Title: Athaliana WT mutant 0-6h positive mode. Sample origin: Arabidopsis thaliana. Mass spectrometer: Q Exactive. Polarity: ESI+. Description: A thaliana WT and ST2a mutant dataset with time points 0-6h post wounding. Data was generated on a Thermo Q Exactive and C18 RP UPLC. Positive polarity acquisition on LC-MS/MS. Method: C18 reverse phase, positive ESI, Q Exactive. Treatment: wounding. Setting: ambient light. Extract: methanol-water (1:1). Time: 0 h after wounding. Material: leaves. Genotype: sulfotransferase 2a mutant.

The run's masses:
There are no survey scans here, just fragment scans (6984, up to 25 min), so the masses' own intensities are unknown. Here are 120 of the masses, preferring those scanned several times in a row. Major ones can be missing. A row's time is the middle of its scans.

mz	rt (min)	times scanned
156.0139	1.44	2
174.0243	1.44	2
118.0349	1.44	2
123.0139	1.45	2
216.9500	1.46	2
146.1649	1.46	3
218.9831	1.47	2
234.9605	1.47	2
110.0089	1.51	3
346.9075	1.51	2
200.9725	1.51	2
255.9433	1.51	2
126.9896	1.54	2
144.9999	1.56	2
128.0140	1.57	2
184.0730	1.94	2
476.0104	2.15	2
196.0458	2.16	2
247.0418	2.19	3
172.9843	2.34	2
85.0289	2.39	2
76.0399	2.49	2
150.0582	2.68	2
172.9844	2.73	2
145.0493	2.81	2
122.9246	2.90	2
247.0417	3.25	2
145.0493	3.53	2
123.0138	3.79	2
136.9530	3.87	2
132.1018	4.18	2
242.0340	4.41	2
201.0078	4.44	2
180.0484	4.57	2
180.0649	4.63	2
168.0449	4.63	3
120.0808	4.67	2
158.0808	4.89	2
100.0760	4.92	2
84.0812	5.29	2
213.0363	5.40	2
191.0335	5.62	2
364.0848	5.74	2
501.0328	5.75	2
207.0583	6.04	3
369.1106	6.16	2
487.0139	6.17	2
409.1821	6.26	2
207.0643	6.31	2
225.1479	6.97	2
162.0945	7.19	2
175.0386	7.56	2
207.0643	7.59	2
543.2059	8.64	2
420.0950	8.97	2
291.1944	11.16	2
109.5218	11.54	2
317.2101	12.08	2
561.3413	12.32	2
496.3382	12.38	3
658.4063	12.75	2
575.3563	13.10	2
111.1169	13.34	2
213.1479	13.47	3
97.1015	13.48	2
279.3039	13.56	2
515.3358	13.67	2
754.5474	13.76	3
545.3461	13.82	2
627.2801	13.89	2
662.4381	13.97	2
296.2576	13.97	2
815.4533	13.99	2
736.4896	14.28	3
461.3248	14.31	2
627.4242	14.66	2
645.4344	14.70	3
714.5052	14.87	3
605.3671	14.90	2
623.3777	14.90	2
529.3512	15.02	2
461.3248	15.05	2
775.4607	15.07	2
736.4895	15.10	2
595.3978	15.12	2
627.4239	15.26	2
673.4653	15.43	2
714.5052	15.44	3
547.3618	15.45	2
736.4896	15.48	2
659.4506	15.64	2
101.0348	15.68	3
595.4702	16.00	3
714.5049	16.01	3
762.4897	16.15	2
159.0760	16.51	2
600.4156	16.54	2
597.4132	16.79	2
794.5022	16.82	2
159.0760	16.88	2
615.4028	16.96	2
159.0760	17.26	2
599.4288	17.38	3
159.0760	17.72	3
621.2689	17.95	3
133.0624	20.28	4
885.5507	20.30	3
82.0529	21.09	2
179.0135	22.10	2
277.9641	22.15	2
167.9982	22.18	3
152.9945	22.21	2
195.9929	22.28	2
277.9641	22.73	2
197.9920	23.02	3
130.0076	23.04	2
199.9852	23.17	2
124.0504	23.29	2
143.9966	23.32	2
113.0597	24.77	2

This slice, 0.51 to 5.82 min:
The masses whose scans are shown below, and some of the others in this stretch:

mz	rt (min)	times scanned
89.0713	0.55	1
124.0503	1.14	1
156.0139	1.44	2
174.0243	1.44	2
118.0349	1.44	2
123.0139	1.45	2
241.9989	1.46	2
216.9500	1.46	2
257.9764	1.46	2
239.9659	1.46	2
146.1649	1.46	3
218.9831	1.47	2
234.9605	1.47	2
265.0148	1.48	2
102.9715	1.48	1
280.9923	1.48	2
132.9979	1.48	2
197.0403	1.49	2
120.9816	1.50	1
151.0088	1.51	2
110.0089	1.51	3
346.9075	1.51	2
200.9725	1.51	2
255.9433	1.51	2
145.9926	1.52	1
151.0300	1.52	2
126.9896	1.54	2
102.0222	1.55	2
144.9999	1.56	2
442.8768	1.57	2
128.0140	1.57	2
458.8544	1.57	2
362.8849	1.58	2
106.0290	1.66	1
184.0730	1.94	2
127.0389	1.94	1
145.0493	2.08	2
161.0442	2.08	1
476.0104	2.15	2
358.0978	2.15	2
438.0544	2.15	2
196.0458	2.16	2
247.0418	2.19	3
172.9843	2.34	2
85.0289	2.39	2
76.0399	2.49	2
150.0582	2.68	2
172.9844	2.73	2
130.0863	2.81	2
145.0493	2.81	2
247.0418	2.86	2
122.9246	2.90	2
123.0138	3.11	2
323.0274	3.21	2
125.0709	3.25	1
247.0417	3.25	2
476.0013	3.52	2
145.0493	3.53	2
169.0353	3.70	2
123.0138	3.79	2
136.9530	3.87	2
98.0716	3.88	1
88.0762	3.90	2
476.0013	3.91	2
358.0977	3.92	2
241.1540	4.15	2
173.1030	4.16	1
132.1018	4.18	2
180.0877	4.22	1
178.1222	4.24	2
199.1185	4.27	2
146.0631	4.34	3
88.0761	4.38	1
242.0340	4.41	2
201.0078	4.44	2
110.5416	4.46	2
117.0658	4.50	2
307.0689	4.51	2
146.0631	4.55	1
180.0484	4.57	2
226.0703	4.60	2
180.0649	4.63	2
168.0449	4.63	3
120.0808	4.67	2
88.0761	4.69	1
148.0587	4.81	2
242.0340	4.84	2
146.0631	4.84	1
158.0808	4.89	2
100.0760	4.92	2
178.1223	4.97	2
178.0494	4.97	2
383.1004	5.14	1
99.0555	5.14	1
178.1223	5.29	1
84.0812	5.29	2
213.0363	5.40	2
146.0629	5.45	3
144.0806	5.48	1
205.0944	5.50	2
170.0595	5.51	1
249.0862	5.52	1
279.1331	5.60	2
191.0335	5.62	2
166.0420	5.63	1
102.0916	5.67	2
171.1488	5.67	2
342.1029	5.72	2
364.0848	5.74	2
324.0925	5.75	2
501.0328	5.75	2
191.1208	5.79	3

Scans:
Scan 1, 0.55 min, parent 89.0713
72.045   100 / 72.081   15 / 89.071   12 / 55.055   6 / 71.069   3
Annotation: Ion C3H9N2O+, likely [M+H]+ of C3H8N2O; structure open.
Ranked candidates for C3H8N2O [M+H]+: beta-alaninamide, NCCC(N)=O, p=0.20 | 1,1-Dimethylurea, CN(C)C(N)=O, p=0.08 | other, p=0.72
Assigned peaks: 89.071 = precursor | 72.045 = C3H6NO+ loss of NH3

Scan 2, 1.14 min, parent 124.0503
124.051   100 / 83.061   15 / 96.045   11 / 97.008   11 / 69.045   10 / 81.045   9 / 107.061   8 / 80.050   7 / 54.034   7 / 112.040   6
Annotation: Tentative composition C5H6N3O+. This scan alone may not settle the call.

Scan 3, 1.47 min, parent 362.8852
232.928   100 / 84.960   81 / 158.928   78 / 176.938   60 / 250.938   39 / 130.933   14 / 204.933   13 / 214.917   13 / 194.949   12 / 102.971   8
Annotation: Reads as inorganic or metal-containing ion.

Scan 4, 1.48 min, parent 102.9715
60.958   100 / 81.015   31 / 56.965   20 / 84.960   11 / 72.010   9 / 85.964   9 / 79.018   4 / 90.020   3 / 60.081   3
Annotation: Precursor loses H2O to 84.960, CH2O2 to 56.965.

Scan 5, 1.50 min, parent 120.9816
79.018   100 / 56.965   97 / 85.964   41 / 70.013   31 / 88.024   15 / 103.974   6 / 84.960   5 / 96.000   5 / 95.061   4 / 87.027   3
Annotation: Reads as inorganic or metal-containing ion. This scan alone may not settle the call.

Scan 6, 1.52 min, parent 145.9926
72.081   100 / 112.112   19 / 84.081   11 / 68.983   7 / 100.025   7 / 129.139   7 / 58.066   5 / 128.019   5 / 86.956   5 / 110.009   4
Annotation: No annotation.

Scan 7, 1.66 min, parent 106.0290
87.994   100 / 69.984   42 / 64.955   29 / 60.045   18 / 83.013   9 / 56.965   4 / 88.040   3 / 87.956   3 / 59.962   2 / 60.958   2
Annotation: Unassigned.

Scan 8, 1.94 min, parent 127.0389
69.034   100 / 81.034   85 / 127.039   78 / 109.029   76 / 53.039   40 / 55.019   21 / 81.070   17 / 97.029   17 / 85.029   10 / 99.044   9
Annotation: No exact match. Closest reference: Monomethyl glutaric acid, COC(=O)CCCC(=O)O ([M+H-H2O]+ 129.0546), shifted by -2.0157 (-H2). 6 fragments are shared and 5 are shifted. That gives C6H7O3+. The formula is firmer than the structure.
Assigned peaks: 127.039 = precursor | 109.029 = C6H5O2+ loss of H2O | 99.044 = C5H7O2+ loss of CO | 97.029 = C5H5O2+ loss of CH2O | 85.029 = C4H5O2+ loss of C2H2O | 81.034 = C5H5O+ loss of CH2O2 | 69.034 = C4H5O+ loss of C2H2O2 | 55.019 = C3H3O+ loss of C3H4O2 | 53.039 = C4H5+ loss of C2H2O3

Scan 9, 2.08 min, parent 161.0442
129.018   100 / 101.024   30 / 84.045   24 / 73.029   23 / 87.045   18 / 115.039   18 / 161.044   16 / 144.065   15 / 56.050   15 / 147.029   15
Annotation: Composition C6H9O5+; not identified further.
Assigned peaks: 161.044 = precursor | 147.029 = C5H7O5+ loss of CH2 | 129.018 = C5H5O4+ loss of CH4O | 115.039 = C5H7O3+ loss of CH2O2 | 101.024 = C4H5O3+ loss of C2H4O2 | 87.045 = C4H7O2+ loss of C2H2O3 | 73.029 = C3H5O2+ loss of C3H4O3

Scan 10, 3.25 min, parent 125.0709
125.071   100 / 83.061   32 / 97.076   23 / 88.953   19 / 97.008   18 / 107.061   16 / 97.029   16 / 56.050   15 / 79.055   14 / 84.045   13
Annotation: Composition C6H9N2O+; not identified further. This scan alone may not settle the call.
Assigned peaks: 125.071 = precursor | 107.061 = C6H7N2+ loss of H2O | 97.076 = C5H9N2+ loss of CO | 84.045 = C4H6NO+ loss of C2H3N | 83.061 = C4H7N2+ loss of C2H2O | 56.050 = C3H6N+ loss of C3H3NO

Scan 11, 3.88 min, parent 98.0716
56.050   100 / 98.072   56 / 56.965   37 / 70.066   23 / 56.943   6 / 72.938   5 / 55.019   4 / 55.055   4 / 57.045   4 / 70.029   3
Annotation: Ion C4H8N3+, likely [M+H]+ of C4H7N3; structure open.
Assigned peaks: 98.072 = precursor | 56.050 = C3H6N+ loss of CH2N2

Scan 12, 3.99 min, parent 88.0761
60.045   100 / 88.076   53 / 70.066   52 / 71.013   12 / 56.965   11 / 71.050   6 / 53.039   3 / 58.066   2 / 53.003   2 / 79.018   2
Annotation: Ion C4H10NO+, likely [M+H]+ of C4H9NO; structure open.
Ranked candidates for C4H9NO [M+H]+: N-ethylacetamide, CCNC(C)=O, p=0.41 | 3-methylazetidin-2-ol, CC1CNC1O, p=0.06 | 1-methylazetidin-2-ol, CN1CCC1O, p=0.06 | 2-methylazetidin-2-ol, CC1(O)CCN1, p=0.04 | other, p=0.43
Assigned peaks: 88.076 = precursor | 71.050 = C4H7O+ loss of NH3 | 70.066 = C4H8N+ loss of H2O | 60.045 = C2H6NO+ loss of C2H4

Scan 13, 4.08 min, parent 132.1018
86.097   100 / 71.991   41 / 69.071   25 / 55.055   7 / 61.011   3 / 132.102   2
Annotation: Ion C6H14NO2+, likely [M+H]+ of C6H13NO2; structure open. Class: Carboxylic acids and derivatives.
Ranked candidates for C6H13NO2 [M+H]+: Leucine, CC(C)CC(N)C(=O)O, p=0.32 | Isoleucine, CCC(C)C(N)C(=O)O, p=0.08 | other, p=0.60
Assigned peaks: 132.102 = precursor | 86.097 = C5H12N+ loss of CH2O2 | 69.071 = C5H9+ loss of CH5NO2 | 55.055 = C4H7+ loss of C2H7NO2

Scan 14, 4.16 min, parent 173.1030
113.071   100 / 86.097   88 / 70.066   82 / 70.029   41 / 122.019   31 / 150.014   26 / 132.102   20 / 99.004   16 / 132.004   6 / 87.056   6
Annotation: Ion C6H13N4O2+, likely [M+H]+ of C6H12N4O2; structure open.
Ranked candidates for C6H12N4O2 [M+H]+: Crotonylidene diurea, CC1CC(NC(N)=O)NC(=O)N1, p=0.15 | other, p=0.85
Assigned peaks: 113.071 = C5H9N2O+ loss of CH4N2O | 87.056 = C3H7N2O+ loss of C3H6N2O | 86.097 = C5H12N+ loss of CHN3O2 | 70.066 = C4H8N+ | 70.029 = C3H4NO+

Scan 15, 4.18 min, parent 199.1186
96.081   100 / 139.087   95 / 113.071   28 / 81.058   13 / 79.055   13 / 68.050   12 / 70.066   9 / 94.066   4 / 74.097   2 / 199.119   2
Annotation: Ion C8H15N4O2+, likely [M+H]+ of C8H14N4O2; structure open.
Ranked candidates for C8H14N4O2 [M+H]+: CC1NC(=O)NC2NC(=O)NC(C)C12, p=0.11 | other, p=0.89
Assigned peaks: 199.119 = precursor | 139.087 = C7H11N2O+ loss of CH4N2O | 113.071 = C5H9N2O+ loss of C3H6N2O | 96.081 = C6H10N+ | 79.055 = C6H7+ | 70.066 = C4H8N+ | 68.050 = C4H6N+

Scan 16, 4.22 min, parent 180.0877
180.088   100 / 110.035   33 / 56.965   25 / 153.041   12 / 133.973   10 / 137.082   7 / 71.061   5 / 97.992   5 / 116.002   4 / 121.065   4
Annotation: Tentative composition C7H10N5O+. This spectrum alone may not be enough to confirm it.

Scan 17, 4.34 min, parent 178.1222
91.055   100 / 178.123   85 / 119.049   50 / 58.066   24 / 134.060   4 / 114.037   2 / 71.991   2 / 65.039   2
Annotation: Composition C11H16NO+; not identified further.
Ranked candidates for C11H16NO [M]+: trimethyl-(2-oxo-1-phenylethyl)azanium, C[N+](C)(C)C(C=O)c1ccccc1, p=0.09 | (4-formylphenyl)methyl-trimethylazanium, C[N+](C)(C)Cc1ccc(C=O)cc1, p=0.09 | trimethyl(phenacyl)azanium, C[N+](C)(C)CC(=O)c1ccccc1, p=0.07 | other, p=0.75
Assigned peaks: 178.123 = precursor | 119.049 = C8H7O+ loss of C3H9N | 91.055 = C7H7+ loss of C4H9NO | 58.066 = C3H8N+

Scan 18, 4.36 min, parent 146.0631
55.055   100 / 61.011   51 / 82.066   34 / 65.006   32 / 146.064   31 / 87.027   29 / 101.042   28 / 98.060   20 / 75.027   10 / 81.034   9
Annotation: Composition C6H12NOS+; not identified further. Class: Sulfoxides.
Assigned peaks: 146.064 = precursor | 101.042 = C5H9S+ loss of CH3NO | 98.060 = C5H8NO+ loss of CH4S | 87.027 = C4H7S+ loss of C2H5NO | 82.066 = C5H8N+ loss of CH4OS | 81.034 = C5H5O+ | 75.027 = C3H7S+ loss of C3H5NO | 65.006 = CH5OS+ loss of C5H7N | 61.011 = C2H5S+ loss of C4H7NO | 55.055 = C4H7+ loss of C2H5NOS

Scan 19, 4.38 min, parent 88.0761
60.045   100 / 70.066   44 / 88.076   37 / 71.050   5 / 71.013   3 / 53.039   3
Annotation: Ion C4H10NO+, likely [M+H]+ of C4H9NO; structure open.
Ranked candidates for C4H9NO [M+H]+: N-ethylacetamide, CCNC(C)=O, p=0.40 | 3-methylazetidin-2-ol, CC1CNC1O, p=0.06 | 1-methylazetidin-2-ol, CN1CCC1O, p=0.06 | 2-methylazetidin-2-ol, CC1(O)CCN1, p=0.04 | other, p=0.44
Assigned peaks: 88.076 = precursor | 71.050 = C4H7O+ loss of NH3 | 70.066 = C4H8N+ loss of H2O | 60.045 = C2H6NO+ loss of C2H4

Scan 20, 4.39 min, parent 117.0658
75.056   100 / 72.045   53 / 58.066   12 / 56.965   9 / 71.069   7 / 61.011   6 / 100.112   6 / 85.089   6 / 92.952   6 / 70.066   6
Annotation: Ion C4H9N2O2+, likely [M+H]+ of C4H8N2O2; structure open. Class: Carboxylic acids and derivatives.
Ranked candidates for C4H8N2O2 [M+H]+: CC(=O)NNC(C)=O, p=0.19 | N-Acetylglycinamide, CC(=O)NCC(N)=O, p=0.17 | other, p=0.64
Assigned peaks: 75.056 = C2H7N2O+ loss of C2H2O | 72.045 = C3H6NO+ loss of CH3NO | 58.066 = C3H8N+ loss of CHNO2

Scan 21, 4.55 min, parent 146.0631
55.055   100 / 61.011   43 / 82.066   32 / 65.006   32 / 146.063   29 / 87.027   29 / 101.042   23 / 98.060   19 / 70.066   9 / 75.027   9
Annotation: Composition C6H12NOS+; not identified further. Class: Sulfoxides.
Assigned peaks: 146.063 = precursor | 101.042 = C5H9S+ loss of CH3NO | 98.060 = C5H8NO+ loss of CH4S | 87.027 = C4H7S+ loss of C2H5NO | 82.066 = C5H8N+ loss of CH4OS | 75.027 = C3H7S+ loss of C3H5NO | 70.066 = C4H8N+ loss of C2H4OS | 65.006 = CH5OS+ loss of C5H7N | 61.011 = C2H5S+ loss of C4H7NO | 55.055 = C4H7+ loss of C2H5NOS

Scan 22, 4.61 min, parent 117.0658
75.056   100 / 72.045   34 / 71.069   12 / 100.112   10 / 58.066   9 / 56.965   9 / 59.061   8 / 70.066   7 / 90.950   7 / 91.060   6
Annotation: Ion C4H9N2O2+, likely [M+H]+ of C4H8N2O2; structure open. Class: Carboxylic acids and derivatives.
Ranked candidates for C4H8N2O2 [M+H]+: N-Acetylglycinamide, CC(=O)NCC(N)=O, p=0.14 | CC(=O)NNC(C)=O, p=0.13 | other, p=0.73
Assigned peaks: 75.056 = C2H7N2O+ loss of C2H2O | 72.045 = C3H6NO+ loss of CH3NO | 59.061 = C2H7N2+ loss of C2H2O2 | 58.066 = C3H8N+ loss of CHNO2

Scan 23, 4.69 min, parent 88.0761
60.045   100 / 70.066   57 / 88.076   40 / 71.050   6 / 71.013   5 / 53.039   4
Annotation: Ion C4H10NO+, likely [M+H]+ of C4H9NO; structure open.
Ranked candidates for C4H9NO [M+H]+: N-ethylacetamide, CCNC(C)=O, p=0.41 | 3-methylazetidin-2-ol, CC1CNC1O, p=0.06 | 1-methylazetidin-2-ol, CN1CCC1O, p=0.06 | 2-methylazetidin-2-ol, CC1(O)CCN1, p=0.04 | other, p=0.43
Assigned peaks: 88.076 = precursor | 71.050 = C4H7O+ loss of NH3 | 70.066 = C4H8N+ loss of H2O | 60.045 = C2H6NO+ loss of C2H4 | 53.039 = C4H5+ loss of H2O + NH3

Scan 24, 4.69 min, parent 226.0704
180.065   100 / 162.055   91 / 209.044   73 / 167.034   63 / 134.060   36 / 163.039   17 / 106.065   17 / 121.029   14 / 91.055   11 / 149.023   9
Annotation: Ion C10H12NO5+, likely [M+H]+ of C10H11NO5; structure open. Class: Carboxylic acids and derivatives.
Ranked candidates for C10H11NO5 [M+H]+: 3-carboxytyrosine, NC(Cc1ccc(O)c(C(=O)O)c1)C(=O)O, p=0.50 | other, p=0.50
Assigned peaks: 209.044 = C10H9O5+ loss of NH3 | 180.065 = C9H10NO3+ loss of CH2O2 | 167.034 = C8H7O4+ loss of C2H5NO | 163.039 = C9H7O3+ loss of CH5NO2 | 162.055 = C9H8NO2+ loss of CH2O2 + H2O | 149.023 = C8H5O3+ loss of C2H7NO2 | 134.060 = C8H8NO+ loss of C2H4O4 | 121.029 = C7H5O2+ | 106.065 = C7H8N+ | 91.055 = C7H7+

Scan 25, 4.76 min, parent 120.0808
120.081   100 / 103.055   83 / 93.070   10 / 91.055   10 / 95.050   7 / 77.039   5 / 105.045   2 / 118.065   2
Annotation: Composition C8H10N+; not identified further.
Assigned peaks: 120.081 = precursor | 103.055 = C8H7+ loss of NH3 | 93.070 = C7H9+ loss of HCN | 91.055 = C7H7+ loss of CH3N | 77.039 = C6H5+ loss of C2H5N

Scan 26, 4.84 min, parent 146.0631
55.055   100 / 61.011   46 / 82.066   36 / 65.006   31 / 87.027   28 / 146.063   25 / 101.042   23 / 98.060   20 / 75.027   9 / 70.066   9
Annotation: Composition C6H12NOS+; not identified further. Class: Sulfoxides.
Assigned peaks: 146.063 = precursor | 101.042 = C5H9S+ loss of CH3NO | 98.060 = C5H8NO+ loss of CH4S | 87.027 = C4H7S+ loss of C2H5NO | 82.066 = C5H8N+ loss of CH4OS | 75.027 = C3H7S+ loss of C3H5NO | 70.066 = C4H8N+ loss of C2H4OS | 65.006 = CH5OS+ loss of C5H7N | 61.011 = C2H5S+ loss of C4H7NO | 55.055 = C4H7+ loss of C2H5NOS

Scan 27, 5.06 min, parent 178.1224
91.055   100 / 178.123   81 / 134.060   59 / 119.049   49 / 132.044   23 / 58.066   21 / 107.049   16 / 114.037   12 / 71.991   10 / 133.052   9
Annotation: Composition C11H16NO+; not identified further.
Assigned peaks: 178.123 = precursor | 134.060 = C8H8NO+ loss of C3H8 | 119.049 = C8H7O+ loss of C3H9N | 107.049 = C7H7O+ loss of C4H9N | 91.055 = C7H7+ loss of C4H9NO | 58.066 = C3H8N+

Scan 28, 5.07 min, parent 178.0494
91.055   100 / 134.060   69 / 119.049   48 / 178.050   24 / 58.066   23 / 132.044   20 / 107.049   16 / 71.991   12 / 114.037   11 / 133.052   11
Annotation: Ion C9H8NO3+, likely [M+H]+ of C9H7NO3; structure open.
Assigned peaks: 178.050 = precursor | 134.060 = C8H8NO+ loss of CO2 | 133.052 = C8H7NO+• | 132.044 = C8H6NO+ loss of CH2O2 | 119.049 = C8H7O+ loss of CHNO2 | 107.049 = C7H7O+ loss of C2HNO2 | 91.055 = C7H7+ loss of C2HNO3

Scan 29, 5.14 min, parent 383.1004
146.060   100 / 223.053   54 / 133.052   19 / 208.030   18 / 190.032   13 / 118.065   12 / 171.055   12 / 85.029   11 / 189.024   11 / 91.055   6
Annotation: By mass alone: 118.065 C8H8N+, 91.055 C7H7+, 85.029 C4H5O2+.

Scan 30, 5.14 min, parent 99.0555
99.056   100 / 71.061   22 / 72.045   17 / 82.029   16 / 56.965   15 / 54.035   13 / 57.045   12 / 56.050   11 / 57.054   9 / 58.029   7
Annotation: Composition C4H7N2O+; not identified further.
Assigned peaks: 99.056 = precursor | 82.029 = C4H4NO+ loss of NH3 | 72.045 = C3H6NO+ loss of HCN | 71.061 = C3H7N2+ loss of CO | 58.029 = C2H4NO+ loss of C2H3N | 57.045 = C2H5N2+ loss of C2H2O | 56.050 = C3H6N+ loss of HNCO | 54.035 = C3H4N+ loss of CH3NO

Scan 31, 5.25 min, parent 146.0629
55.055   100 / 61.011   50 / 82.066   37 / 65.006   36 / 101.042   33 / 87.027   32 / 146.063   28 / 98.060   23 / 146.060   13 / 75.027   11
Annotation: Composition C6H12NOS+; not identified further. Class: Sulfoxides.
Assigned peaks: 146.063 = precursor | 101.042 = C5H9S+ loss of CH3NO | 98.060 = C5H8NO+ loss of CH4S | 87.027 = C4H7S+ loss of C2H5NO | 82.066 = C5H8N+ loss of CH4OS | 75.027 = C3H7S+ loss of C3H5NO | 65.006 = CH5OS+ loss of C5H7N | 61.011 = C2H5S+ loss of C4H7NO | 55.055 = C4H7+ loss of C2H5NOS

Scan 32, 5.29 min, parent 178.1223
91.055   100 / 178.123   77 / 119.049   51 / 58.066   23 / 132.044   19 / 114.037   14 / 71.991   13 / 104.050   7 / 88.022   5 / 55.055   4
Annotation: Composition C11H16NO+; not identified further.
Ranked candidates for C11H16NO [M]+: trimethyl-(2-oxo-1-phenylethyl)azanium, C[N+](C)(C)C(C=O)c1ccccc1, p=0.09 | (4-formylphenyl)methyl-trimethylazanium, C[N+](C)(C)Cc1ccc(C=O)cc1, p=0.09 | trimethyl(phenacyl)azanium, C[N+](C)(C)CC(=O)c1ccccc1, p=0.07 | other, p=0.75
Assigned peaks: 178.123 = precursor | 119.049 = C8H7O+ loss of C3H9N | 104.050 = C7H6N+ loss of C4H10O | 91.055 = C7H7+ loss of C4H9NO | 58.066 = C3H8N+ | 55.055 = C4H7+

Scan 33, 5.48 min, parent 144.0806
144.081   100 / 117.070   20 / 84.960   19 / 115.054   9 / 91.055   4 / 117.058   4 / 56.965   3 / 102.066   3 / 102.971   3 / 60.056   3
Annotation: Composition C10H10N+; not identified further.
Assigned peaks: 144.081 = precursor | 117.070 = C9H9+ loss of HCN | 117.058 = C8H7N+• | 115.054 = C9H7+ loss of CH3N | 91.055 = C7H7+ loss of C3H3N

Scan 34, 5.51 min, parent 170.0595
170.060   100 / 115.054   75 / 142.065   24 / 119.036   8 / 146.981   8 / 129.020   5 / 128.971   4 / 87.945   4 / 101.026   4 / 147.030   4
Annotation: Composition C11H8NO+; not identified further.
Assigned peaks: 170.060 = precursor | 142.065 = C10H8N+ loss of CO | 115.054 = C9H7+ loss of C2HNO

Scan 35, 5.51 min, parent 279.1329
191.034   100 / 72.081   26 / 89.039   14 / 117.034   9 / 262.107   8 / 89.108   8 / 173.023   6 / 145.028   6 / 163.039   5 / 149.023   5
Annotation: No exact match. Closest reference: Caffeoyl putrescin, NCCCCNC(=O)C=Cc1ccc(O)c(O)c1 ([M+H]+ 251.1390), shifted by +27.9949 (+CO). (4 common, 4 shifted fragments) Formula C14H18N2O4, [M+H]+. The link is tentative.
Assigned peaks: 262.107 = C14H16NO4+ loss of NH3 | 191.034 = C10H7O4+ loss of C4H12N2 | 163.039 = C9H7O3+ | 145.028 = C9H5O2+ | 117.034 = C8H5O+ | 89.108 = C4H13N2+ | 89.039 = C7H5+ | 72.081 = C4H10N+

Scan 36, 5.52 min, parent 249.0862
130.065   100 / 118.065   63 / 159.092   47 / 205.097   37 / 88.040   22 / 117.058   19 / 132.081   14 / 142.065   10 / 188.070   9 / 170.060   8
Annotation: Ion C12H13N2O4+, likely [M+H]+ of C12H12N2O4; structure open. Class: Carboxylic acids and derivatives.
Assigned peaks: 205.097 = C11H13N2O2+ loss of CO2 | 188.070 = C11H10NO2+ loss of CH3NO2 | 170.060 = C11H8NO+ loss of CH5NO3 | 159.092 = C10H11N2+ loss of C2H2O4 | 142.065 = C10H8N+ | 132.081 = C9H10N+ | 130.065 = C9H8N+ | 118.065 = C8H8N+ | 117.058 = C8H7N+• | 88.040 = C3H6NO2+

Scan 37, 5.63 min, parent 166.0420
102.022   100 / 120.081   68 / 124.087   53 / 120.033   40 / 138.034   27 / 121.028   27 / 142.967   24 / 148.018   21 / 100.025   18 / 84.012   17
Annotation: Unknown.

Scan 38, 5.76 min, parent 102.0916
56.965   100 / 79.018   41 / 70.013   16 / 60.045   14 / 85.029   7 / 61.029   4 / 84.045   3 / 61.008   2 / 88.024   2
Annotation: Tentative composition C5H12NO+. Another ion of the same compound would help confirm this. Some main peaks are unassigned, so the spectrum may be mixed.

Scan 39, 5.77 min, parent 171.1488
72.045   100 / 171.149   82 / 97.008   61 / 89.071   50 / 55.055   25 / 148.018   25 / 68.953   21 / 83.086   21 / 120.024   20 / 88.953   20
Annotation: [M+H]+ of C9H18N2O; best candidate, uncertain: 3-Cyclohexyl-1,1-dimethylurea, CN(C)C(=O)NC1CCCCC1.
Ranked candidates for C9H18N2O [M+H]+: 3-Cyclohexyl-1,1-dimethylurea, CN(C)C(=O)NC1CCCCC1, p=0.51 | other, p=0.49
Assigned peaks: 171.149 = precursor | 89.071 = C3H9N2O+ loss of C6H10 | 83.086 = C6H11+ loss of C3H8N2O | 72.045 = C3H6NO+ loss of C6H13N | 55.055 = C4H7+

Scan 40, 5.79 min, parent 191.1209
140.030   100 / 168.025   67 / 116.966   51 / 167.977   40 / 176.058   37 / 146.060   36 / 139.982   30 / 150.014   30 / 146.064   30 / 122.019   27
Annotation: Precursor loses C2H7N to 146.064.

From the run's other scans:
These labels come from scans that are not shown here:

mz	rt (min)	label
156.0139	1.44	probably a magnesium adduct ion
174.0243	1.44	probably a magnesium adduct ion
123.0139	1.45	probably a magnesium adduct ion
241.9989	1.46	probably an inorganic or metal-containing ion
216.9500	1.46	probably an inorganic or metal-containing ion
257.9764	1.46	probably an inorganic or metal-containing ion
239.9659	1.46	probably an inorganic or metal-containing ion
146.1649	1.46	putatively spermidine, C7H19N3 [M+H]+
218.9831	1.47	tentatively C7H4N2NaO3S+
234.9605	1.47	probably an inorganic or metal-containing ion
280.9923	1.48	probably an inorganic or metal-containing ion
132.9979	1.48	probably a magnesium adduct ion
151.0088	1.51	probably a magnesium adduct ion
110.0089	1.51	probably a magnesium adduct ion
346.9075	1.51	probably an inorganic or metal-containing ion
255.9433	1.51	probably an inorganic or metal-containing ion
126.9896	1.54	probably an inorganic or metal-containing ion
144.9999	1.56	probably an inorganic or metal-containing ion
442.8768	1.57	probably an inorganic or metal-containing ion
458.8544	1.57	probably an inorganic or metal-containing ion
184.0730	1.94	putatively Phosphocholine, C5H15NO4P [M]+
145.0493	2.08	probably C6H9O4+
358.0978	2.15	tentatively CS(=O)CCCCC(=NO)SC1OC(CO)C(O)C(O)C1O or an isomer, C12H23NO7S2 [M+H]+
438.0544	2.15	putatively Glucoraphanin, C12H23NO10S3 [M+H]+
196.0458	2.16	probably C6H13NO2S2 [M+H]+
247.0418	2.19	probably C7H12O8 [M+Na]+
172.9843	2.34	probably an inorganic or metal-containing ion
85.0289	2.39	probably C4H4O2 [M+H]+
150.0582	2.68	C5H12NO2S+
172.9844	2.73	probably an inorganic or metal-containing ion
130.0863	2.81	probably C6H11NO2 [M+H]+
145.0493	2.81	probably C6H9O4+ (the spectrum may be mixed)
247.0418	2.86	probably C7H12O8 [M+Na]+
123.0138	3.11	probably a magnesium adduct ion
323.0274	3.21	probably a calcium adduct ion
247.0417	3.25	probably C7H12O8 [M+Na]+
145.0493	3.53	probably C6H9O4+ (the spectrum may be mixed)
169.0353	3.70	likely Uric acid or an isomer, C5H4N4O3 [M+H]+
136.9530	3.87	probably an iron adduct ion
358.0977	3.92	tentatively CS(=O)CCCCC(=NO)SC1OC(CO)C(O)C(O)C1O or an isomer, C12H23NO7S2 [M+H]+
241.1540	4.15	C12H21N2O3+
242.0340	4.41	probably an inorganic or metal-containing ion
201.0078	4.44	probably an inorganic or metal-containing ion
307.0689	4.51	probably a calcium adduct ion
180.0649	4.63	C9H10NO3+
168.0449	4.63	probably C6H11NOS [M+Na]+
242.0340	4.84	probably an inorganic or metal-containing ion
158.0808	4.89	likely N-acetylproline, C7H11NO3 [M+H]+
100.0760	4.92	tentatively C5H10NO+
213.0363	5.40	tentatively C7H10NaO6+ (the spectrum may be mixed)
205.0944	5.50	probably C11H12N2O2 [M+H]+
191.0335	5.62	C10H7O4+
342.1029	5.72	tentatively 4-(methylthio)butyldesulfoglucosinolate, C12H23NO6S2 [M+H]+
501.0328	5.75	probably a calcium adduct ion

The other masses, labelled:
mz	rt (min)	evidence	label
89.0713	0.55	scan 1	probably C3H8N2O [M+H]+
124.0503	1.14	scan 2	tentatively C5H6N3O+
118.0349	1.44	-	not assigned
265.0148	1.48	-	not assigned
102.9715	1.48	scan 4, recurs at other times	not assigned (perhaps background, or a peak's tail)
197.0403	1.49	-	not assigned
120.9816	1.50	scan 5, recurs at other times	probably an inorganic or metal-containing ion (perhaps background, or a peak's tail)
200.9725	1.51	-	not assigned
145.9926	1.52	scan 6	not assigned
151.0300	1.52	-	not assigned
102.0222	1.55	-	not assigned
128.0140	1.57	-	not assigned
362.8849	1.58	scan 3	probably an inorganic or metal-containing ion
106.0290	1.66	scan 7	not assigned
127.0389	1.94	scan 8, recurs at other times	C6H7O3+ (perhaps background, or a peak's tail)
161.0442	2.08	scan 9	C6H9O5+
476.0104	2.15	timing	probably [M+K]+ of the molecule that gives 438.0544 (putatively Glucoraphanin)
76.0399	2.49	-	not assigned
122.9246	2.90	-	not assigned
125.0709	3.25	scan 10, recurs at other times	probably C6H9N2O+ (perhaps background, or a peak's tail)
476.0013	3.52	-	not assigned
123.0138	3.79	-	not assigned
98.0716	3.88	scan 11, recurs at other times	probably C4H7N3 [M+H]+ (perhaps background, or a peak's tail)
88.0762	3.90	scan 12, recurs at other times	probably C4H9NO [M+H]+ (perhaps background, or a peak's tail)
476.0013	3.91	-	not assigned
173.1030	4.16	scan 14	probably C6H12N4O2 [M+H]+
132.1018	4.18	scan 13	probably C6H13NO2 [M+H]+
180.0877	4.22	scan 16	tentatively C7H10N5O+
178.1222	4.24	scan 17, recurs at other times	C11H16NO+ (perhaps background, or a peak's tail)
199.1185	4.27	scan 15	probably C8H14N4O2 [M+H]+
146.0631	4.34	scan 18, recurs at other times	C6H12NOS+ (perhaps background, or a peak's tail)
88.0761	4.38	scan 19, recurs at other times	probably C4H9NO [M+H]+ (perhaps background, or a peak's tail)
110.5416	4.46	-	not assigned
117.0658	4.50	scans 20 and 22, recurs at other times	probably C4H8N2O2 [M+H]+ (perhaps background, or a peak's tail)
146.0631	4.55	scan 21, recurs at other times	C6H12NOS+ (perhaps background, or a peak's tail)
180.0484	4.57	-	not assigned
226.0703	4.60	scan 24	probably C10H11NO5 [M+H]+
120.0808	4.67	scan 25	C8H10N+
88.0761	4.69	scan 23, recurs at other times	probably C4H9NO [M+H]+ (perhaps background, or a peak's tail)
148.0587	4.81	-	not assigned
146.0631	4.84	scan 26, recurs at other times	C6H12NOS+ (perhaps background, or a peak's tail)
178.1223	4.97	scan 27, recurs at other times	C11H16NO+ (perhaps background, or a peak's tail)
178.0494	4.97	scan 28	probably C9H7NO3 [M+H]+
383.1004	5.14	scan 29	not assigned
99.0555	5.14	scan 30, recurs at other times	C4H7N2O+ (perhaps background, or a peak's tail)
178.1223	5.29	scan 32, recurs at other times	C11H16NO+ (perhaps background, or a peak's tail)
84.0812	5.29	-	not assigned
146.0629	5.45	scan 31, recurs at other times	C6H12NOS+ (perhaps background, or a peak's tail)
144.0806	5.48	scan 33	C10H10N+
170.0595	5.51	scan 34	C11H8NO+
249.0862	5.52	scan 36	probably C12H12N2O4 [M+H]+
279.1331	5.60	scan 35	probably C14H18N2O4 [M+H]+
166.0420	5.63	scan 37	not assigned
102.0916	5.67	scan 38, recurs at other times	tentatively C5H12NO+ (the spectrum may be mixed) (perhaps background, or a peak's tail)
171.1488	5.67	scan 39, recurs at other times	tentatively 3-Cyclohexyl-1,1-dimethylurea, C9H18N2O [M+H]+ (perhaps background, or a peak's tail)
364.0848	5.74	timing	probably [M+Na]+ of the molecule that gives 342.1029 (tentatively 4-(methylthio)butyldesulfoglucosinolate)
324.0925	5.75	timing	probably [M+H-H2O]+ of the molecule that gives 342.1029 (tentatively 4-(methylthio)butyldesulfoglucosinolate)
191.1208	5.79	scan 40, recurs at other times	not assigned (perhaps background, or a peak's tail)

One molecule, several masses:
- At 2.15 min, 2 masses probably come from one molecule, putatively Glucoraphanin (C12H23NO10S3): 438.0544 [M+H]+ and 476.0104 [M+K]+.
- At 5.72 min, 3 masses probably come from one molecule, tentatively 4-(methylthio)butyldesulfoglucosinolate (C12H23NO6S2): 342.1029 [M+H]+, 364.0848 [M+Na]+ and 324.0925 [M+H-H2O]+.